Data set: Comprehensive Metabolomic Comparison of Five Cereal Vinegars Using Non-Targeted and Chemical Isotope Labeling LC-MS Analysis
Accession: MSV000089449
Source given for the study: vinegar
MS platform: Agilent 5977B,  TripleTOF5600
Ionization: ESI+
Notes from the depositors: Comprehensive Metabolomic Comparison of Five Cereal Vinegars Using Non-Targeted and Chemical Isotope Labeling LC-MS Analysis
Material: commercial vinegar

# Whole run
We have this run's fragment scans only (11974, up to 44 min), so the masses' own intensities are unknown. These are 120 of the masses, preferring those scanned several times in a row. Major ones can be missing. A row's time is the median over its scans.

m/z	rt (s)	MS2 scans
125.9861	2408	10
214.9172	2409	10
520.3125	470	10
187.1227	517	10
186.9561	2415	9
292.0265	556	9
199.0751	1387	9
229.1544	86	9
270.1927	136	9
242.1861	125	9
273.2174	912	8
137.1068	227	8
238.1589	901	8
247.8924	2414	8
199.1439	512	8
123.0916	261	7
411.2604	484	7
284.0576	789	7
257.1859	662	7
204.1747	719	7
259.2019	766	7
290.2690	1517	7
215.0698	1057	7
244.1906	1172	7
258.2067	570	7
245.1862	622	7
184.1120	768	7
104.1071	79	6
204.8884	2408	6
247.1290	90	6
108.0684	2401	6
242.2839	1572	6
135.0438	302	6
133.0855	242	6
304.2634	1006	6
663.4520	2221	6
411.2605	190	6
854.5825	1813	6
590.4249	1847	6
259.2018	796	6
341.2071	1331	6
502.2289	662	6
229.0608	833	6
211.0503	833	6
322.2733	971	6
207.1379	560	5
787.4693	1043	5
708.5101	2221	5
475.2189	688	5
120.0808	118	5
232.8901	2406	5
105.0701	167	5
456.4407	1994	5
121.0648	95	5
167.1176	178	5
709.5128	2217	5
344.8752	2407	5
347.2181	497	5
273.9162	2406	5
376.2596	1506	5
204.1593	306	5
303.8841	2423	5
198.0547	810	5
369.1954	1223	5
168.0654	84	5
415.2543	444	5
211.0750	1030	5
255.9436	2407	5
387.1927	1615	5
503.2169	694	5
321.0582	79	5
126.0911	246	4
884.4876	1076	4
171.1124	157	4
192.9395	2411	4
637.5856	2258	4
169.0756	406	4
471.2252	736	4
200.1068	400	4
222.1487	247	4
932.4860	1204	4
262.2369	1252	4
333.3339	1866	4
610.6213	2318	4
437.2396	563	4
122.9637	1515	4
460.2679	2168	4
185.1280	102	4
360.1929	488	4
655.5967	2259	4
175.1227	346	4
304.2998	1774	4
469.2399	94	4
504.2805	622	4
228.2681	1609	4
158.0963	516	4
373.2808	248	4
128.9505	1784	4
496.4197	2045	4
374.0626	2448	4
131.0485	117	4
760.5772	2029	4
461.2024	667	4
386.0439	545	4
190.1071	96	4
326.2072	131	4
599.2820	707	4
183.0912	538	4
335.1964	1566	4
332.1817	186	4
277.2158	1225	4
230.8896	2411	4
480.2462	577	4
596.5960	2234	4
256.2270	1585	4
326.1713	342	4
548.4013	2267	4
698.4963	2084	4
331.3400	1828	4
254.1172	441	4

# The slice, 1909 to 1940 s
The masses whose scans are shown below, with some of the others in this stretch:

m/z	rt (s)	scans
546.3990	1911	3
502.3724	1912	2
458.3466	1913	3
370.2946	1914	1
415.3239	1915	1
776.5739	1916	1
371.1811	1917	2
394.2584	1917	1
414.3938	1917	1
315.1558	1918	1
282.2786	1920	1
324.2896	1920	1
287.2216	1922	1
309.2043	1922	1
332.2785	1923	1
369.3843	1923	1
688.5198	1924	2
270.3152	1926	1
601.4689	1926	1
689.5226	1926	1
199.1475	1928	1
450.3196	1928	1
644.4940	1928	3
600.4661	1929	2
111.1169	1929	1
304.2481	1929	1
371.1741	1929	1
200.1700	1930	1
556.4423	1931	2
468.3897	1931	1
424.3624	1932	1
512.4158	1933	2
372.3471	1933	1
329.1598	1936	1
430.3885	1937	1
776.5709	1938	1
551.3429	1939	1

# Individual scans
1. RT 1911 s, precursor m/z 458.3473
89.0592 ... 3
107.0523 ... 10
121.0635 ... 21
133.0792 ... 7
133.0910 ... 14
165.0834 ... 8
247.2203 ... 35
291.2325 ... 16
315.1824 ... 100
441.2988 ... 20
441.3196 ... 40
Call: Likely formula C25H44O6 ([M+NH4]+, ion C25H48NO6+). Confidence 0.91. Class: Benzene and substituted derivatives. A better scan would help confirm this.
Structure candidates for C25H44O6 [M+NH4]+, most likely first:
  CCCCCCC(C)(C)c1ccc(OCCOCCOCCOCCOCCO)cc1, p=0.45
  CCCCCCCCCc1ccc(OCCOCCOCCOCCOCCO)cc1, p=0.05
  CCC(C)CCC(CC)c1ccc(OCCOCCOCCOCCOCCO)cc1, p=0.03
  CCCCCC(C)(CC)c1ccc(OCCOCCOCCOCCOCCO)cc1, p=0.03
  other, p=0.44
Peaks:
  441.3196 = C25H45O6+ loss of NH3
  315.1824 = C16H27O6+ loss of C9H21N

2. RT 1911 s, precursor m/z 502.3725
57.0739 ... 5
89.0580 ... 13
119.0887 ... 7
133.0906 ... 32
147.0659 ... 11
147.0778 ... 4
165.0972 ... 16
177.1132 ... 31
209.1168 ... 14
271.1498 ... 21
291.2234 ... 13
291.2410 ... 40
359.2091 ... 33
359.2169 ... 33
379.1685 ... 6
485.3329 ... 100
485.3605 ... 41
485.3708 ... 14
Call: Tentative composition C27H52NO7+.

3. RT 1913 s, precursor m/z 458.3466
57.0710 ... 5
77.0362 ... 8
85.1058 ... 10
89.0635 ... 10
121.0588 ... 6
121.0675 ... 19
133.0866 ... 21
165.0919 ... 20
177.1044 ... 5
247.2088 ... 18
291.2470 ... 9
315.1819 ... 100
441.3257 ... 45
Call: Tentative composition C25H48NO6+. This spectrum alone may not be enough to confirm it. Confidence 0.70.
Structure candidates for C25H44O6 [M+NH4]+, most likely first:
  CCCCCCCCCc1ccc(OCCOCCOCCOCCOCCO)cc1, p=0.17
  other, p=0.83
Peaks:
  315.1819 = C16H27O6+ loss of C9H21N
  165.0919 = C10H13O2+
  57.0710 = C4H9+

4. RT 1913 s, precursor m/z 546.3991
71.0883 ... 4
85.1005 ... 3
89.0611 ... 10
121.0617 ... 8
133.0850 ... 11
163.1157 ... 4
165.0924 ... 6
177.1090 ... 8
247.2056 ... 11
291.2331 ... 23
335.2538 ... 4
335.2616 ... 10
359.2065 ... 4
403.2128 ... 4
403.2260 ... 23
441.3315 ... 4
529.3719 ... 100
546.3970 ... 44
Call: Tentative composition C29H56NO8+. This spectrum alone may not be enough to confirm it. Confidence 0.68.
Structure candidates for C29H52O8 [M+NH4]+, most likely first:
  CCCCCCC(C)(C)c1ccc(OCCOCCOCCOCCOCCOCCOCCO)cc1, p=0.26
  CCCCCCCCCc1ccc(OCCOCCOCCOCCOCCOCCOCCO)cc1, p=0.06
  other, p=0.68
Peaks:
  546.3970 = C29H56NO8+ precursor
  529.3719 = C29H53O8+ loss of NH3
  291.2331 = C19H31O2+
  247.2056 = C17H27O+
  165.0924 = C10H13O2+

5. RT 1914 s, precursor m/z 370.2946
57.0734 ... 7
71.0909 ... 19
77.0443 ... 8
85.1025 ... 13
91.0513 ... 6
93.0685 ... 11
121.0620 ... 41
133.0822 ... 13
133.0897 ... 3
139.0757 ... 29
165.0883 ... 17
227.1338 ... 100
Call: Tentative composition C21H40NO4+. This spectrum alone may not be enough to confirm it. Much of the strong signal is not assigned to this ion.

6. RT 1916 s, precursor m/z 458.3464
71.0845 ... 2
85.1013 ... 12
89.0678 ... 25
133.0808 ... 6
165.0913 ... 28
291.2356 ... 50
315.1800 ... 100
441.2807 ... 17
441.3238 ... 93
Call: Likely formula C25H44O6 ([M+NH4]+, ion C25H48NO6+). Confidence 0.95. Class: Benzene and substituted derivatives.
Structure candidates for C25H44O6 [M+NH4]+, most likely first:
  CCCCCCC(C)(C)c1ccc(OCCOCCOCCOCCOCCO)cc1, p=0.50
  CCCCCCCCCc1ccc(OCCOCCOCCOCCOCCO)cc1, p=0.06
  CCC(C)CCC(CC)c1ccc(OCCOCCOCCOCCOCCO)cc1, p=0.04
  CCCCCC(C)(CC)c1ccc(OCCOCCOCCOCCOCCO)cc1, p=0.04
  other, p=0.36
Peaks:
  441.3238 = C25H45O6+ loss of NH3
  315.1800 = C16H27O6+ loss of C9H21N
  165.0913 = C10H13O2+
  85.1013 = C6H13+

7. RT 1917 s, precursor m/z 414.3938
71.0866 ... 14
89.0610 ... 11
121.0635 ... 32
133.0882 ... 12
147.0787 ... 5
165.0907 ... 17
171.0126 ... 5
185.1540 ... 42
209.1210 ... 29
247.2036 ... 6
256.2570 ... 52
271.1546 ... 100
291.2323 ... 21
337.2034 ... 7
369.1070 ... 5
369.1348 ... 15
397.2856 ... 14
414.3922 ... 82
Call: Low-mass fragments fit 89.0610 C4H9O2+, 71.0866 C5H11+.

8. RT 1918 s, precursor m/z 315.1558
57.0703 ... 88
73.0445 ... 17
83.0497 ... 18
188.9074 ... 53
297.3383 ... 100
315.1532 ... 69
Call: Low-mass fragments fit 83.0497 C5H7O+, 57.0703 C4H9+.

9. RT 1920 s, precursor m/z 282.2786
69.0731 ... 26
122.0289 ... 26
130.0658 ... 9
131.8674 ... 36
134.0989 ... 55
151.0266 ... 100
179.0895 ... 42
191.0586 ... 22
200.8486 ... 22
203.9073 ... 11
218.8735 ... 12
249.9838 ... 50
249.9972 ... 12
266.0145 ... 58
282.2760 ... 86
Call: Tentative composition C18H36NO+. Much of the strong signal is not assigned to this ion.

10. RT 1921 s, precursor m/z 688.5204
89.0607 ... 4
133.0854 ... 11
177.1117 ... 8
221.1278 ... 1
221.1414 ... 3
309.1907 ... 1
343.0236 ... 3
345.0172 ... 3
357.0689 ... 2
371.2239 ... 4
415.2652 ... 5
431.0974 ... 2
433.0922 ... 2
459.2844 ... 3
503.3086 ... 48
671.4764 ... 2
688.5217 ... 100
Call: Tentative composition C34H74NO12+. This spectrum alone may not be enough to confirm it. Confidence 0.58.
Structure candidates for C34H70O12 [M+NH4]+, most likely first:
  CCCCCCCCCCCCOCCOCCOCCOCCOCCOCCOCCOCCOCCOCCOCCO, p=0.27
  other, p=0.73
Peaks:
  688.5217 = C34H74NO12+ precursor
  503.3086 = C22H47O12+ loss of C12H27N
  371.2239 = C23H31O4+
  177.1117 = C8H17O4+
  133.0854 = C6H13O3+
  89.0607 = C4H9O2+

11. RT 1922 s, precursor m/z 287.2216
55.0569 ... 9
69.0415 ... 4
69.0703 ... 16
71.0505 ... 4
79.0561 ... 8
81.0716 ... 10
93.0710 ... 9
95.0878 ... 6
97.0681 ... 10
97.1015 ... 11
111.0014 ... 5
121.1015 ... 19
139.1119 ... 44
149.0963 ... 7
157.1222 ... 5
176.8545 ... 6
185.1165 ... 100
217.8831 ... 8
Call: Likely formula C16H30O4 ([M+H]+, ion C16H31O4+). Confidence 0.96.
Peaks:
  185.1165 = C10H17O3+ loss of C6H14O
  157.1222 = C9H17O2+ loss of C7H14O2
  149.0963 = C10H13O+
  139.1119 = C9H15O+ loss of C7H16O3
  121.1015 = C9H13+
  97.1015 = C7H13+ loss of C9H18O4
  93.0710 = C7H9+
  69.0703 = C5H9+

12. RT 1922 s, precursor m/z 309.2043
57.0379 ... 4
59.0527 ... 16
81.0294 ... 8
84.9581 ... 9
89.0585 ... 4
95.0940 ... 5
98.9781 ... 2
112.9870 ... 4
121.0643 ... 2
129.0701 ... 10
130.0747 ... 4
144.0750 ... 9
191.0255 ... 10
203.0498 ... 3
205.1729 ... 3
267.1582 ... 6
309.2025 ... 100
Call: Composition C16H30NaO4+; not identified further. Another ion of the same compound would help confirm this.

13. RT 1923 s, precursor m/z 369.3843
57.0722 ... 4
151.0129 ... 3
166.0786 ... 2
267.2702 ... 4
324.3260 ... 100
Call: Composition C23H49N2O+; not identified further. Confidence 0.98.
Peaks:
  324.3260 = C21H42NO+ loss of C2H7N

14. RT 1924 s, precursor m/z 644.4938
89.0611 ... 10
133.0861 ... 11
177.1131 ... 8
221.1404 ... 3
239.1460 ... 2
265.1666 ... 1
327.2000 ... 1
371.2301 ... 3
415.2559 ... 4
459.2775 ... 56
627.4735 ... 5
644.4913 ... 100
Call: [M+NH4]+ of C32H66O11; a weak lead is CCCCCCCCCCCCOCCOCCOCCOCCOCCOCCOCCOCCOCCOCCO or something close to it. Confidence 0.51.
Structure candidates for C32H66O11 [M+NH4]+, most likely first:
  CCCCCCCCCCCCOCCOCCOCCOCCOCCOCCOCCOCCOCCOCCO, p=0.35
  CCCCCCCCCCC(C)OCCOCCOCCOCCOCCOCCOCCOCCOCCOCCO (in silico), p=0.03
  other, p=0.62
Peaks:
  644.4913 = C32H70NO11+ precursor
  459.2775 = C20H43O11+ loss of C12H27N
  415.2559 = C18H39O10+
  371.2301 = C16H35O9+
  177.1131 = C8H17O4+
  133.0861 = C6H13O3+

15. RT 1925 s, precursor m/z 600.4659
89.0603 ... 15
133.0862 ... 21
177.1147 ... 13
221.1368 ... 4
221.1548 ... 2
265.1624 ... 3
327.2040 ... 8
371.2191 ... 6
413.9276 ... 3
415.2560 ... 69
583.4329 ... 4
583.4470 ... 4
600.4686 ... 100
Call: [M+NH4]+ of C30H62O10; a weak lead is Polidocanol, CCCCCCCCCCCCOCCOCCOCCOCCOCCOCCOCCOCCOCCO or something close to it. Confidence 0.70. Class: Organooxygen compounds.
Peaks:
  600.4686 = C30H66NO10+ precursor
  415.2560 = C18H39O10+ loss of C12H27N
  177.1147 = C11H15NO+•
  133.0862 = C6H13O3+
  89.0603 = C4H9O2+

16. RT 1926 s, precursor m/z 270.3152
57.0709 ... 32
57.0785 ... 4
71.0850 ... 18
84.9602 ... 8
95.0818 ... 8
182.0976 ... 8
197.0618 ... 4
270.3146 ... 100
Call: Tentative composition C18H40N+. This spectrum alone may not be enough to confirm it. Confidence 0.65.
Peaks:
  270.3146 = C18H40N+ precursor
  71.0850 = C5H11+ loss of C13H29N
  57.0709 = C4H9+

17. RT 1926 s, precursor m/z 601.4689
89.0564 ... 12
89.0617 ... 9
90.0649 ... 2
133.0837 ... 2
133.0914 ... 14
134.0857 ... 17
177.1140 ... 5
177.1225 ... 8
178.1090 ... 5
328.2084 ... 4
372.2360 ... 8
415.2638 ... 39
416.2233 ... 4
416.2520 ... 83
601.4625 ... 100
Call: Tentative composition C30H66NO10+. The selected precursor is its M+1 isotope peak.

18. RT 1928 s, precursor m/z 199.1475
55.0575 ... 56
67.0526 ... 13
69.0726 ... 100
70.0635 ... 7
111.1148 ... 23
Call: Tentative composition C15H19+. Much of the strong signal is not assigned to this ion.

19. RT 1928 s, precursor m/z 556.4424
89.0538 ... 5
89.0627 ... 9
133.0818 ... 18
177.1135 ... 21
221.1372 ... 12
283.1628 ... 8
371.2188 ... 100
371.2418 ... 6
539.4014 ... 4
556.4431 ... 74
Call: Composition C28H62NO9+; not identified further. A better scan would help confirm this.

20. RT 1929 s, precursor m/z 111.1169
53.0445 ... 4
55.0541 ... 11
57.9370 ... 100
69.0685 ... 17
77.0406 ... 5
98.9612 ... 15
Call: Composition C8H15+; not identified further. May be an in-source fragment. Much of the strong signal is not assigned to this ion.

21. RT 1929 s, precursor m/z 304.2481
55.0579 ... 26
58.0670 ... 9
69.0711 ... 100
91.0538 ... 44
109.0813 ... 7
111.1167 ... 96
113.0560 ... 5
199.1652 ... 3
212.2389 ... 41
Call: Composition C16H34NO4+; not identified further. Confidence 1.00. Class: Carboxylic acids and derivatives.
Peaks:
  212.2389 = C14H30N+ loss of C2H4O4
  111.1167 = C8H15+ loss of C8H19NO4
  91.0538 = C7H7+
  69.0711 = C5H9+

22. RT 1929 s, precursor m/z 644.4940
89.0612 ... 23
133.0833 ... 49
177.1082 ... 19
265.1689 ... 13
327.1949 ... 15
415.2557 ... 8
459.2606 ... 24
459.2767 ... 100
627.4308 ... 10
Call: Tentative composition C32H70NO11+. This spectrum alone may not be enough to confirm it.

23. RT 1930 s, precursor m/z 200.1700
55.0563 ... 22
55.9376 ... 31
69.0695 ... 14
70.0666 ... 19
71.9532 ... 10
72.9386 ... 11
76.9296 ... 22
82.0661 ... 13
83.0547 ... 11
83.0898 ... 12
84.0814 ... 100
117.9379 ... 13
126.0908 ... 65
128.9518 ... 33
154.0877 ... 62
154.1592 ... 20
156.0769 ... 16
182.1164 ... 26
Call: No annotation.

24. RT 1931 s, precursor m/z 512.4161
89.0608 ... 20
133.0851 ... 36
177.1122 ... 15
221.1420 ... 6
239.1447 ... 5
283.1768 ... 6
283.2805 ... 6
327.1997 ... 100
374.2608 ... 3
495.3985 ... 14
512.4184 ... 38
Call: Likely formula C26H54O8 ([M+NH4]+, ion C26H58NO8+). Confidence 0.97. Class: Organooxygen compounds.
Structure candidates for C26H54O8 [M+NH4]+, most likely first:
  Dodecylheptaglycol, CCCCCCCCCCCCOCCOCCOCCOCCOCCOCCOCCO, p=0.18
  CCCCCCCCCCC(C)OCCOCCOCCOCCOCCOCCOCCO (in silico), p=0.07
  CCCCCCCC(CCCC)OCCOCCOCCOCCOCCOCCOCCO, p=0.06
  other, p=0.69
Peaks:
  512.4184 = C26H58NO8+ precursor
  327.1997 = C14H31O8+ loss of C12H27N
  283.1768 = C12H27O7+
  177.1122 = C8H17O4+
  133.0851 = C6H13O3+
  89.0608 = C4H9O2+

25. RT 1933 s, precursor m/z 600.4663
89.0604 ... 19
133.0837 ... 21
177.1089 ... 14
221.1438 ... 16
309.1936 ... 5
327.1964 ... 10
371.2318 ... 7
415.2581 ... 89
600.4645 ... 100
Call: Tentative composition C30H66NO10+. This spectrum alone may not be enough to confirm it. Much of the strong signal is not assigned to this ion.

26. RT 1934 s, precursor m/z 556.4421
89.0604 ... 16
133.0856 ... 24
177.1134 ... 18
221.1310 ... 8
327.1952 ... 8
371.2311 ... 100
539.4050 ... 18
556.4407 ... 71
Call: Composition C28H62NO9+; not identified further.

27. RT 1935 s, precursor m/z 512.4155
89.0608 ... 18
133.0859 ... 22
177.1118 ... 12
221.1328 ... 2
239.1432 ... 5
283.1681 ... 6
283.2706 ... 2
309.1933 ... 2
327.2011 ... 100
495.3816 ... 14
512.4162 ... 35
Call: Likely formula C26H54O8 ([M+NH4]+, ion C26H58NO8+). Confidence 0.97. Class: Organooxygen compounds.
Structure candidates for C26H54O8 [M+NH4]+, most likely first:
  Dodecylheptaglycol, CCCCCCCCCCCCOCCOCCOCCOCCOCCOCCOCCO, p=0.18
  CCCCCCCCCCC(C)OCCOCCOCCOCCOCCOCCOCCO (in silico), p=0.07
  CCCCCCCC(CCCC)OCCOCCOCCOCCOCCOCCOCCO, p=0.06
  other, p=0.69
Peaks:
  512.4162 = C26H58NO8+ precursor
  327.2011 = C14H31O8+ loss of C12H27N
  177.1118 = C8H17O4+
  133.0859 = C6H13O3+
  89.0608 = C4H9O2+

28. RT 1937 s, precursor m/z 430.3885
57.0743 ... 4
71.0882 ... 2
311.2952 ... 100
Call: Composition C25H52NO4+; not identified further. Confidence 0.93. Class: Fatty Acyls.
Structure candidates for C25H52NO4 [M]+, most likely first:
  bis(2-hydroxyethyl)-methyl-(2-octadecanoyloxyethyl)azanium, CCCCCCCCCCCCCCCCCC(=O)OCC[N+](C)(CCO)CCO, p=0.36
  other, p=0.64
Peaks:
  311.2952 = C20H39O2+ loss of C5H13NO2

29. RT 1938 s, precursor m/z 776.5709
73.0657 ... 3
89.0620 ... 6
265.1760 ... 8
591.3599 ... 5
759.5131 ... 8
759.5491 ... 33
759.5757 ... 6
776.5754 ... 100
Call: Precursor loses NH3 to 759.5491. Low-mass fragments fit 73.0657 C4H9O+.

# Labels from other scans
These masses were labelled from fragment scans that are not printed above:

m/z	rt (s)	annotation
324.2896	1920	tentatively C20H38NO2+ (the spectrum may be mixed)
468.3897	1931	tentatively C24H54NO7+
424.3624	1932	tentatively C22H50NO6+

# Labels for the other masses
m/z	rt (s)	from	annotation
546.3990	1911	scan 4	tentatively C29H56NO8+, in a PEG-type series, so probably a contaminant
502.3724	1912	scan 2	tentatively C27H52NO7+, in a PEG-type series, so probably a contaminant
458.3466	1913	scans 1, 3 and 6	probably C25H44O6 [M+NH4]+, in a PEG-type series, so probably a contaminant
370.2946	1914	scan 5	tentatively C21H40NO4+ (the spectrum may be mixed)
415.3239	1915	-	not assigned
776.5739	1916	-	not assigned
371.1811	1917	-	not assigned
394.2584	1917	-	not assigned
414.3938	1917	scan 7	not assigned
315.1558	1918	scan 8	not assigned
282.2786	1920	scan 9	tentatively C18H36NO+ (the spectrum may be mixed)
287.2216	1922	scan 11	probably C16H30O4 [M+H]+
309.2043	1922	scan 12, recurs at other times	probably C16H30NaO4+ (perhaps background, or a peak's tail)
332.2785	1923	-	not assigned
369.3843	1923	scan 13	C23H49N2O+
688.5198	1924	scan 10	tentatively C34H74NO12+, in a PEG-type series, so probably a contaminant
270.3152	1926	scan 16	tentatively C18H40N+
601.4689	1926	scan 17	perhaps an isotope peak of C30H66NO10+
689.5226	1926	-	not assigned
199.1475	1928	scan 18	tentatively C15H19+ (the spectrum may be mixed)
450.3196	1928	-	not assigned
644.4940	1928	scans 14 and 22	tentatively CCCCCCCCCCCCOCCOCCOCCOCCOCCOCCOCCOCCOCCOCCO or an isomer, C32H66O11 [M+NH4]+, usually a lab contaminant
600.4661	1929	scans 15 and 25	tentatively Polidocanol or an isomer, C30H62O10 [M+NH4]+, usually a lab contaminant
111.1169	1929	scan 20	probably C8H15+ (the spectrum may be mixed)
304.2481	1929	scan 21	C16H34NO4+
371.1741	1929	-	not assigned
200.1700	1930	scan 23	not assigned
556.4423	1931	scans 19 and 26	probably C28H62NO9+, in a PEG-type series, so probably a contaminant
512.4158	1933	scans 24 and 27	probably C26H54O8 [M+NH4]+, in a PEG-type series, so probably a contaminant
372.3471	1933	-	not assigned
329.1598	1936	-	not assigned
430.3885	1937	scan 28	C25H52NO4+
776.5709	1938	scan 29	not assigned
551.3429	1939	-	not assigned